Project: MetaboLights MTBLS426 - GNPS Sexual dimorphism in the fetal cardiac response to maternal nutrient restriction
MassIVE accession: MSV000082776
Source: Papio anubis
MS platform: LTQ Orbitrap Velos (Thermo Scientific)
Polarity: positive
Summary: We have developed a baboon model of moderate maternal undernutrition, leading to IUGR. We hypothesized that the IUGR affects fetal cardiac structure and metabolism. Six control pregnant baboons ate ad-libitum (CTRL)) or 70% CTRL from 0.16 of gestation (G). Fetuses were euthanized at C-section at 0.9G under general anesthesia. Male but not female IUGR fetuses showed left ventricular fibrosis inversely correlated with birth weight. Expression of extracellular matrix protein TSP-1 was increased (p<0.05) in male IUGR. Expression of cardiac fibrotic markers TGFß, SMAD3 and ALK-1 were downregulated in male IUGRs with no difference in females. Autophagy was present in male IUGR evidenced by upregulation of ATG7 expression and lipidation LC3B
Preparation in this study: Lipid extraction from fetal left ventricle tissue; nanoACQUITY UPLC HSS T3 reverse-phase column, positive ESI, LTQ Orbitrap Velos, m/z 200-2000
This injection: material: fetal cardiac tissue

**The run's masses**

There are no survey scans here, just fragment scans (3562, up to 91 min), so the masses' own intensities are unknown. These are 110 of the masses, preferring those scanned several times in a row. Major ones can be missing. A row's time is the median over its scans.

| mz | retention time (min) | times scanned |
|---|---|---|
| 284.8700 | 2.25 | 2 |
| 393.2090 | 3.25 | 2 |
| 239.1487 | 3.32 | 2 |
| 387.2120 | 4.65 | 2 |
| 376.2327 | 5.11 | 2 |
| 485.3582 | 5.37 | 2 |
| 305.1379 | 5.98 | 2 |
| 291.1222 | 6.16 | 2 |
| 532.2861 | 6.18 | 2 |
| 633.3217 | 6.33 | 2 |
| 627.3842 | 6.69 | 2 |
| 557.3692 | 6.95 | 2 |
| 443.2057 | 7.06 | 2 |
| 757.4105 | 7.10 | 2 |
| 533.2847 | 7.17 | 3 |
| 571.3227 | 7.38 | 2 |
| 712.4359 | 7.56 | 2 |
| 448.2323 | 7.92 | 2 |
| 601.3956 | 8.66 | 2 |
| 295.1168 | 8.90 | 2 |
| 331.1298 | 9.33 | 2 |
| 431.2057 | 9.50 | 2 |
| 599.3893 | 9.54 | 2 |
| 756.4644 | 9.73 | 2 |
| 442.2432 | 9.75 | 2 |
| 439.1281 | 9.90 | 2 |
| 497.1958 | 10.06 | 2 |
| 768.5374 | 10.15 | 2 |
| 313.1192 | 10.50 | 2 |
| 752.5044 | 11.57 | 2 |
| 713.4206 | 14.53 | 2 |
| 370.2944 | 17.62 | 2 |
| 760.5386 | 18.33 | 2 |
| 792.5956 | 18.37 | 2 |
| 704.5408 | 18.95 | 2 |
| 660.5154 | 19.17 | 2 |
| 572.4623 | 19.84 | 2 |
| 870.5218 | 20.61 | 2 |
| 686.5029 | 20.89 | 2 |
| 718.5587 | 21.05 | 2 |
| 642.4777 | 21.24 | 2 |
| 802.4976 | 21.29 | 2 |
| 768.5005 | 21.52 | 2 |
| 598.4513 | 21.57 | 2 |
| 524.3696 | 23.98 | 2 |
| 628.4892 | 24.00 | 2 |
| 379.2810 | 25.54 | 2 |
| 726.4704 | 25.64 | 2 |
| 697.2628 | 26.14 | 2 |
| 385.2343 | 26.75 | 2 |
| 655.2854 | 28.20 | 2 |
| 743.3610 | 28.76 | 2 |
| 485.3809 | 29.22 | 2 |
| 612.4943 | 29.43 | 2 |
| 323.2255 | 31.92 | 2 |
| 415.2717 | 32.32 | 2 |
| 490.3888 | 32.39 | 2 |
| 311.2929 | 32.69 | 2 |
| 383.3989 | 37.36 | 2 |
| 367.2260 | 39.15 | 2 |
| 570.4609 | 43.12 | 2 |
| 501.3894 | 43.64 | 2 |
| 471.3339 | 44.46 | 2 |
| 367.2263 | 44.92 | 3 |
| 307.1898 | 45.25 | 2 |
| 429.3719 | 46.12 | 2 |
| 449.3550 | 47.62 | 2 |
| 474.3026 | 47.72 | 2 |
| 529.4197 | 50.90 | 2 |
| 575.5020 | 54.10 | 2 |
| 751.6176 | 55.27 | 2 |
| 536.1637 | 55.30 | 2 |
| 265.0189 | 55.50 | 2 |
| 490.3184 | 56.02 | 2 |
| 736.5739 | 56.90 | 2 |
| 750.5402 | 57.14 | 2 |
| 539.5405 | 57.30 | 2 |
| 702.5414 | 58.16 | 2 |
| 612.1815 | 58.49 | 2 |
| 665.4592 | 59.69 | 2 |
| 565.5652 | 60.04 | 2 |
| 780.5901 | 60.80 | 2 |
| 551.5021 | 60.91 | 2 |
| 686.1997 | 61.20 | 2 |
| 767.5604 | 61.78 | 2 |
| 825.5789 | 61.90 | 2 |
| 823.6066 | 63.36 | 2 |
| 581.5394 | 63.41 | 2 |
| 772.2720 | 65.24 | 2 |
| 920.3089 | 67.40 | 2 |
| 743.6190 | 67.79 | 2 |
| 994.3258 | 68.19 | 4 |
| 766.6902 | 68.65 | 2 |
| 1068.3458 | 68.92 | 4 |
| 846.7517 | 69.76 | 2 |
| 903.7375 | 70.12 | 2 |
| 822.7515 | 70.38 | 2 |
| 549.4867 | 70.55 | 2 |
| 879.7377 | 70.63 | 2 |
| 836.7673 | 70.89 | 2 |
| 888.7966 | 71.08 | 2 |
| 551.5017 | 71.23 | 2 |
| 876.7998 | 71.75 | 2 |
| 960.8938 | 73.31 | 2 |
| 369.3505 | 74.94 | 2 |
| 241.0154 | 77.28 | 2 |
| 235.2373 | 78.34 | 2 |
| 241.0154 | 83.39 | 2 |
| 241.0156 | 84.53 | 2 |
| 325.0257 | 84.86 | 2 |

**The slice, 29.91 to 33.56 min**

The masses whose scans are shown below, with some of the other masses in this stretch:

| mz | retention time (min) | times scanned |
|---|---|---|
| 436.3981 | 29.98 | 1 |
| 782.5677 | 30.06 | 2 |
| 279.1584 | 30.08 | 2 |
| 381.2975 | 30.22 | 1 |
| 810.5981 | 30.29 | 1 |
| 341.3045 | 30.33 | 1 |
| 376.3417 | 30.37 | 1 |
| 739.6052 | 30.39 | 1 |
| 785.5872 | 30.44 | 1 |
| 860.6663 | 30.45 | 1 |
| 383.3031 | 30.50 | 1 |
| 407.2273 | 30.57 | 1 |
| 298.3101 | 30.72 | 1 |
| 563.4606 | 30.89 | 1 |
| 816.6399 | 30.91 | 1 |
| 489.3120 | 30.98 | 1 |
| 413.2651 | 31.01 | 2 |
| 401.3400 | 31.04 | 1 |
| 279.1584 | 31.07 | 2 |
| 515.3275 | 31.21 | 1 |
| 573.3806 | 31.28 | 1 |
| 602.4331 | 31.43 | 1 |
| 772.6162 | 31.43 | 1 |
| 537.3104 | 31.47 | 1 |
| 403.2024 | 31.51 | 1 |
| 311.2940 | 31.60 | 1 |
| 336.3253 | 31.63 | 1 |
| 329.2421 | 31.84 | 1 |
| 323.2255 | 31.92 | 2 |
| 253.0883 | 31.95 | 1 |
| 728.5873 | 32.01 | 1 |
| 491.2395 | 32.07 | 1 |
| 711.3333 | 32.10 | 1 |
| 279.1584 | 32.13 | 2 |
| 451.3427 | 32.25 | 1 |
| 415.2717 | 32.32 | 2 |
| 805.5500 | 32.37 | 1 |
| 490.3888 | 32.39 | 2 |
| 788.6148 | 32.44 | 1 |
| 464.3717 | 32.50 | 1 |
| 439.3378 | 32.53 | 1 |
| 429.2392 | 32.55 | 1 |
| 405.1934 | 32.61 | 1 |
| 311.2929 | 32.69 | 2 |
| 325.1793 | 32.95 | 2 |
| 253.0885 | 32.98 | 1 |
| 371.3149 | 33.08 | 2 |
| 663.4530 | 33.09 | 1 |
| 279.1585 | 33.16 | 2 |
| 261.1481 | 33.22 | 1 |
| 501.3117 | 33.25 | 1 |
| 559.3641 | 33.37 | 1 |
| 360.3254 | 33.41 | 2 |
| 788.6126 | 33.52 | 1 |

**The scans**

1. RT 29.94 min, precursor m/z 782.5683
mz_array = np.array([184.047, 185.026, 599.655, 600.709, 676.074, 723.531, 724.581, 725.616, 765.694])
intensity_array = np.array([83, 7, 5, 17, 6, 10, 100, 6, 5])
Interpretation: Tentative composition C44H81NO8P+.

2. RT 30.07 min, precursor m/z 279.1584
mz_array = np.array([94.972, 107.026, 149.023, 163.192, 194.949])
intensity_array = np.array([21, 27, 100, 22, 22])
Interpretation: Ion C16H23O4+, likely [M+H]+ of C16H22O4; structure open. Likely class: Benzene and substituted derivatives.
Peak formulas, by exact mass:
- 149.023: C8H5O3+
Ranked candidates for C16H22O4 [M+H]+:
- Octyl hydrogen phthalate, CCCCCCCCOC(=O)c1ccccc1C(=O)O 0.28
- Dibutyl phthalate, CCCCOC(=O)c1ccccc1C(=O)OCCCC 0.04
- Diisobutyl phthalate, CC(C)COC(=O)c1ccccc1C(=O)OCC(C)C 0.04
- none of these 0.64

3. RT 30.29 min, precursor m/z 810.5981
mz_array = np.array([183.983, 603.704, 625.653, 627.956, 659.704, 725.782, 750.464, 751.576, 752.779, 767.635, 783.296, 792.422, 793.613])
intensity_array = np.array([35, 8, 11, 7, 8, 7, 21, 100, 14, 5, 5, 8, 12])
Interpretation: Tentative composition C46H85NO8P+. Much of the strong signal is not assigned to this ion.

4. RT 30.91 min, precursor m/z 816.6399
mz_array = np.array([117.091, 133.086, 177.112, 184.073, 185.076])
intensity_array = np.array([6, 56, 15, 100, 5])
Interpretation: By mass alone: 133.086 C6H13O3+, 117.091 C6H13O2+.

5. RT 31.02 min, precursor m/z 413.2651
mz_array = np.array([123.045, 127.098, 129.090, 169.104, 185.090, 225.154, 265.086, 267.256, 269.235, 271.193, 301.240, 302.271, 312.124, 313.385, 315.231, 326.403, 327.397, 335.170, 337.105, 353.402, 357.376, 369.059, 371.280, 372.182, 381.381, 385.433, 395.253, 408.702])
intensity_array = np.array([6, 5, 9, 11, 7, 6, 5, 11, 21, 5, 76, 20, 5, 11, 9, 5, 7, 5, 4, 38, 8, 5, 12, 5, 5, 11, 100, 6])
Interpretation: Tentative composition C24H38NaO4+. Much of the strong signal is not assigned to this ion.

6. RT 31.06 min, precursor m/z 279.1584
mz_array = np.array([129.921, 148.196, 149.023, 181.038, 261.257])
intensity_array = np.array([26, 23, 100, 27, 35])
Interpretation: Ion C16H23O4+, likely [M+H]+ of C16H22O4; structure open.

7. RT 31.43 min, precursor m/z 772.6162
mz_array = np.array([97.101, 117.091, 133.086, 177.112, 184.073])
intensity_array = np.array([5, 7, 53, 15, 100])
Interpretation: Lipid: PC O-36:2 (C44H86NO7P, [M+H]+).
Peak formulas, by exact mass:
- 97.101: C7H13+
- 117.091: C6H13O2+
- 184.073: C5H15NO4P+

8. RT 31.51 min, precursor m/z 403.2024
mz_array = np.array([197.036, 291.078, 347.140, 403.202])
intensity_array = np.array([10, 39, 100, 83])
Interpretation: Tentative composition C23H32O4P+.
Peak formulas, by exact mass:
- 197.036: C9H10O3P+
- 291.078: C15H16O4P+
- 347.140: C19H24O4P+ (loss of C4H8)
- 403.202: C23H32O4P+ precursor
Ranked candidates for C23H31O4P [M+H]+:
- Cc1cc2c(c(C(C)(C)C)c1)OP(=O)(O)Oc1c(cc(C)cc1C(C)(C)C)C2 0.31
- none of these 0.69

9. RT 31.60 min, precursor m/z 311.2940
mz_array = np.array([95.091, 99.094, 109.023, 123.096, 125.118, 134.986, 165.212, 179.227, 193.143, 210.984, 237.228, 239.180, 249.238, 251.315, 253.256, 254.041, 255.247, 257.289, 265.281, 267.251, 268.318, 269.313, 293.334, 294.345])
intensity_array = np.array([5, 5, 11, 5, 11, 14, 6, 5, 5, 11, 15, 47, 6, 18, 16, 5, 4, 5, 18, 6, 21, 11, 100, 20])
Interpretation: Tentative composition C20H39O2+. Much of the strong signal is not assigned to this ion.

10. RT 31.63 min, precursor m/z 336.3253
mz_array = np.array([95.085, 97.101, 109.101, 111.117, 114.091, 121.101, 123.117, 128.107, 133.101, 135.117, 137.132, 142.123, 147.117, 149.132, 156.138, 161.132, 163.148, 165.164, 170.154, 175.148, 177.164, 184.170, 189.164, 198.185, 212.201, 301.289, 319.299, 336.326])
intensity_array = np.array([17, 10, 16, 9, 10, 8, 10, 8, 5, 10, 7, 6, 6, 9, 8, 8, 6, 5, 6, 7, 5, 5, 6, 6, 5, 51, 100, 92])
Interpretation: The ion is C22H42NO+.
Peak formulas, by exact mass:
- 95.085: C7H11+
- 97.101: C7H13+
- 109.101: C8H13+
- 111.117: C8H15+
- 114.091: C6H12NO+
- 121.101: C9H13+
- 123.117: C9H15+
- 128.107: C7H14NO+
- 133.101: C10H13+
- 135.117: C10H15+
- 137.132: C10H17+
- 142.123: C8H16NO+
- 147.117: C11H15+
- 149.132: C11H17+
- 156.138: C9H18NO+
- 161.132: C12H17+
- 163.148: C12H19+
- 165.164: C12H21+
- 170.154: C10H20NO+
- 175.148: C13H19+
- 177.164: C13H21+
- 184.170: C11H22NO+
- 198.185: C12H24NO+
- 212.201: C13H26NO+
- 301.289: C22H37+ (loss of H2O + NH3)
- 319.299: C22H39O+ (loss of NH3)
- 336.326: C22H42NO+ precursor

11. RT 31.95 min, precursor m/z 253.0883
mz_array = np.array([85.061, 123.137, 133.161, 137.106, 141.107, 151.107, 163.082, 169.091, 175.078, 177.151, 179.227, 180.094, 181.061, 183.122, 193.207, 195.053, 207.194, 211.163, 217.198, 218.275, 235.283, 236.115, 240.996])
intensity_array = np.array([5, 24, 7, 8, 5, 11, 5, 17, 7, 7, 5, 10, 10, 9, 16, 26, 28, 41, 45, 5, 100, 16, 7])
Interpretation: No annotation.

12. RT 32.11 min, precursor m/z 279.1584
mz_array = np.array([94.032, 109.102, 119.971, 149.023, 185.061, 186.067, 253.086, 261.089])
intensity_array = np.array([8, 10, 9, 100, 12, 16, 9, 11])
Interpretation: Ion C16H23O4+, likely [M+H]+ of C16H22O4; structure open.
Peak formulas, by exact mass:
- 109.102: C8H13+
- 149.023: C8H5O3+

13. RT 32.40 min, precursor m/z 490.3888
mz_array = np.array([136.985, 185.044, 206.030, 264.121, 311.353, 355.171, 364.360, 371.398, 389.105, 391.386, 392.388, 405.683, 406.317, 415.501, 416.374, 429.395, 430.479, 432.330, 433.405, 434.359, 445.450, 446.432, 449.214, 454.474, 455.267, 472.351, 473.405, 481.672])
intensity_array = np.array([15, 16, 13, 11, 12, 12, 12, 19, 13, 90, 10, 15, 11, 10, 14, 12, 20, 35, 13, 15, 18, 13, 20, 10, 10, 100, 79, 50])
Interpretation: Tentative composition C30H52NO4+. Much of the strong signal is not assigned to this ion.

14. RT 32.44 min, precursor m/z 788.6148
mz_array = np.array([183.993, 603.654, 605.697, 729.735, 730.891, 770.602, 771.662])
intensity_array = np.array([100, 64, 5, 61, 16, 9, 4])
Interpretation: Tentative composition C44H87NO8P+.

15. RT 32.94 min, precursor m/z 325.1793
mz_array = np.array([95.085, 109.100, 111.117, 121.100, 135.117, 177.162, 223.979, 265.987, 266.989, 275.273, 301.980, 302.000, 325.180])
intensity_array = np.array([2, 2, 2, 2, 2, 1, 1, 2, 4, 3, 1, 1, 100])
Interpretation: By mass alone: 135.117 C10H15+, 121.100 C9H13+, 111.117 C8H15+, 109.100 C8H13+, 95.085 C7H11+.

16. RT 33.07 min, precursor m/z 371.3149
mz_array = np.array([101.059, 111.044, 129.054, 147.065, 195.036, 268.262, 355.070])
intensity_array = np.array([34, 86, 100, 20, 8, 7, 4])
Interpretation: Likely Di(2-ethylhexyl) adipate, CCCCC(CC)COC(=O)CCCCC(=O)OCC(CC)CCCC (C22H42O4, [M+H]+). Likely class: Fatty Acyls.
Peak formulas, by exact mass:
- 101.059: C5H9O2+
- 111.044: C6H7O2+
- 129.054: C6H9O3+
- 147.065: C6H11O4+
Ranked candidates for C22H42O4 [M+H]+:
- Di(2-ethylhexyl) adipate, CCCCC(CC)COC(=O)CCCCC(=O)OCC(CC)CCCC 0.75
- Dioctyl adipate, CCCCCCCCOC(=O)CCCCC(=O)OCCCCCCCC 0.07
- none of these 0.18

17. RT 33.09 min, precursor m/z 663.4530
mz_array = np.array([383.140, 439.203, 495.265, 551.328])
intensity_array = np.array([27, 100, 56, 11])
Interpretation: Likely Tris(2,4-di-tert-butylphenyl)phosphate, CC(C)(C)c1ccc(OP(=O)(Oc2ccc(C(C)(C)C)cc2C(C)(C)C)Oc2ccc(C(C)(C)C)cc2C(C)(C)C)c(C(C)(C)C)c1 or a close isomer (C42H63O4P, [M+H]+). Likely class: Organic phosphoric acids and derivatives.
Peak formulas, by exact mass:
- 383.140: C22H24O4P+
- 439.203: C26H32O4P+
- 495.265: C30H40O4P+
- 551.328: C34H48O4P+
Ranked candidates for C42H63O4P [M+H]+:
- Tris(2,4-di-tert-butylphenyl)phosphate, CC(C)(C)c1ccc(OP(=O)(Oc2ccc(C(C)(C)C)cc2C(C)(C)C)Oc2ccc(C(C)(C)C)cc2C(C)(C)C)c(C(C)(C)C)c1 0.43
- tris(3,5-ditert-butylphenyl) phosphate, CC(C)(C)c1cc(OP(=O)(Oc2cc(C(C)(C)C)cc(C(C)(C)C)c2)Oc2cc(C(C)(C)C)cc(C(C)(C)C)c2)cc(C(C)(C)C)c1 0.03
- none of these 0.54

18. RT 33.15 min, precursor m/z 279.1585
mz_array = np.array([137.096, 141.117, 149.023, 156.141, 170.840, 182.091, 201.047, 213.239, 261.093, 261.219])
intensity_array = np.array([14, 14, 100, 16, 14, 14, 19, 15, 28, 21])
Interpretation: Ion C16H23O4+, likely [M+H]+ of C16H22O4; structure open.

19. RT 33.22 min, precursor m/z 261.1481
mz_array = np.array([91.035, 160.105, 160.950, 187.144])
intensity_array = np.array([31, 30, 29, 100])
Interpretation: Tentative composition C16H21O3+. Another ion of the same compound would help confirm this.

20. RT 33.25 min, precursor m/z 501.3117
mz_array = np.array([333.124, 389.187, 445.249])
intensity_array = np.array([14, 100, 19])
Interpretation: Ion C30H46O4P+, likely [M+H]+ of C30H45O4P; structure open.
Peak formulas, by exact mass:
- 333.124: C18H22O4P+
- 389.187: C22H30O4P+
- 445.249: C26H38O4P+ (loss of C4H8)
Ranked candidates for C30H45O4P [M+H]+:
- CC1c2cc(C(C)(C)C)cc(C(C)(C)C)c2OP(=O)(O)Oc2c1cc(C(C)(C)C)cc2C(C)(C)C 0.22
- Cc1c(C(C)(C)C)cc(C(C)(C)C)c2c1-c1c(C)c(C(C)(C)C)cc(C(C)(C)C)c1OP(=O)(O)O2 0.06
- CC(C)(C)c1cc2c(c(C(C)(C)C)c1)OP(=O)(O)Oc1c(cc(C(C)(C)C)cc1C(C)(C)C)CC2 0.04
- none of these 0.68

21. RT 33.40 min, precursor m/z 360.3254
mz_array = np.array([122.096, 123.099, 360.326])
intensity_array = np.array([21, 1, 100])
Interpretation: Ion C24H42NO+, likely [M+H]+ of C24H41NO; structure open. Likely class: Benzene and substituted derivatives.
Peak formulas, by exact mass:
- 122.096: C8H12N+
- 360.326: C24H42NO+ precursor
Ranked candidates for C24H41NO [M+H]+:
- N-(2,6-dimethylphenyl)hexadecanamide, CCCCCCCCCCCCCCCC(=O)Nc1c(C)cccc1C 0.37
- N-(4-ethylphenyl)hexadecanamide, CCCCCCCCCCCCCCCC(=O)Nc1ccc(CC)cc1 0.07
- C16 0 N-Acyl 2-phenylethylamine, CCCCCCCCCCCCCCCC(=O)NCCc1ccccc1 0.05
- none of these 0.51

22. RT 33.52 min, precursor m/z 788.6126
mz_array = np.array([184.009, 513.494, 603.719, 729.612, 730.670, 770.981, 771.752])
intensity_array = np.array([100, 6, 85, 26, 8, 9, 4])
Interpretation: Tentative composition C44H87NO8P+.

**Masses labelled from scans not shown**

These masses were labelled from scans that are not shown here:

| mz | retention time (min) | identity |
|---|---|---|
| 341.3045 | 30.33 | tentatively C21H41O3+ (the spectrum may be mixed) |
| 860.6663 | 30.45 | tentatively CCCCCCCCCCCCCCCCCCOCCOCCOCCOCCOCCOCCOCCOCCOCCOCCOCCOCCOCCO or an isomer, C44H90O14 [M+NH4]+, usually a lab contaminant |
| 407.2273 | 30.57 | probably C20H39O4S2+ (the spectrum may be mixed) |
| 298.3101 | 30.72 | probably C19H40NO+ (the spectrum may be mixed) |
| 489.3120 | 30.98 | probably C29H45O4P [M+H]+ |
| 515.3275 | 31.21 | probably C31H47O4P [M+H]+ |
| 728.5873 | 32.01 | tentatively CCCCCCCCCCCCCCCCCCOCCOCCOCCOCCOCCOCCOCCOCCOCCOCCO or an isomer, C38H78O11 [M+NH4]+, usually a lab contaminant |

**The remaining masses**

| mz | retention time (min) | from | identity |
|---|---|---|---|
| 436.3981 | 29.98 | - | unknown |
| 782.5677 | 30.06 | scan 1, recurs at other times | tentatively C44H81NO8P+ (perhaps background, or a peak's tail) |
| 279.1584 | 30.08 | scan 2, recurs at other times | probably C16H22O4 [M+H]+ (perhaps background, or a peak's tail) |
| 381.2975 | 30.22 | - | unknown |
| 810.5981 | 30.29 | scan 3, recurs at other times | tentatively C46H85NO8P+ (the spectrum may be mixed) (perhaps background, or a peak's tail) |
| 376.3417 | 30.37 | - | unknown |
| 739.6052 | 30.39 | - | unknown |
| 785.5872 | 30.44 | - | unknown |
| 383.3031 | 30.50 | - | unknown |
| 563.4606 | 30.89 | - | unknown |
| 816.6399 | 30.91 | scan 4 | unknown |
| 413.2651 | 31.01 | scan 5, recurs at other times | tentatively C24H38NaO4+ (the spectrum may be mixed) (perhaps background, or a peak's tail) |
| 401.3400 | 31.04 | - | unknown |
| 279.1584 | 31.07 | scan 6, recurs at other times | probably C16H22O4 [M+H]+ (perhaps background, or a peak's tail) |
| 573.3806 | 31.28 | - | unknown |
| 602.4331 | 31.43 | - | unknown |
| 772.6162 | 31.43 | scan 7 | PC O-36:2, C44H86NO7P [M+H]+ |
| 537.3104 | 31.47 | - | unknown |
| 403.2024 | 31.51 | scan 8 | tentatively C23H32O4P+ |
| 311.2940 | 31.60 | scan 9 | tentatively C20H39O2+ (the spectrum may be mixed) |
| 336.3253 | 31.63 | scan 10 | C22H42NO+ |
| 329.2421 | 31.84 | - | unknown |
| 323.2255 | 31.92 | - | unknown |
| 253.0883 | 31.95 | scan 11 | unknown |
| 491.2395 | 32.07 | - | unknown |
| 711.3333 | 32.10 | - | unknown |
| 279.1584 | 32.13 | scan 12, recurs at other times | probably C16H22O4 [M+H]+ (perhaps background, or a peak's tail) |
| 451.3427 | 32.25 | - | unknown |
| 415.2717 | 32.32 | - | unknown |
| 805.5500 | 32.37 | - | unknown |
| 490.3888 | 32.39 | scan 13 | tentatively C30H52NO4+ (the spectrum may be mixed) |
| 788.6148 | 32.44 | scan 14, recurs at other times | tentatively C44H87NO8P+ (perhaps background, or a peak's tail) |
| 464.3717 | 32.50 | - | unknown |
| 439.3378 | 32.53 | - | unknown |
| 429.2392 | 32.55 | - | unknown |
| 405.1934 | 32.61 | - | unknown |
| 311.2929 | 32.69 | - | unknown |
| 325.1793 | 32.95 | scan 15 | unknown |
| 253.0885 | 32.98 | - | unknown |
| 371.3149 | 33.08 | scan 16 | likely Di(2-ethylhexyl) adipate, C22H42O4 [M+H]+, usually a lab contaminant |
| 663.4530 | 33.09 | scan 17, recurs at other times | likely Tris(2,4-di-tert-butylphenyl)phosphate or an isomer, C42H63O4P [M+H]+, usually a lab contaminant (perhaps background, or a peak's tail) |
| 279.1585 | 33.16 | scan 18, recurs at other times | probably C16H22O4 [M+H]+ (perhaps background, or a peak's tail) |
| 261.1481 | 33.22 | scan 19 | tentatively C16H21O3+ |
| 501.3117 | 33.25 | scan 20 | probably C30H45O4P [M+H]+ |
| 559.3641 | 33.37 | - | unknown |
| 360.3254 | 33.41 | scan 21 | probably C24H41NO [M+H]+ |
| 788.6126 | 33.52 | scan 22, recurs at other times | tentatively C44H87NO8P+ (perhaps background, or a peak's tail) |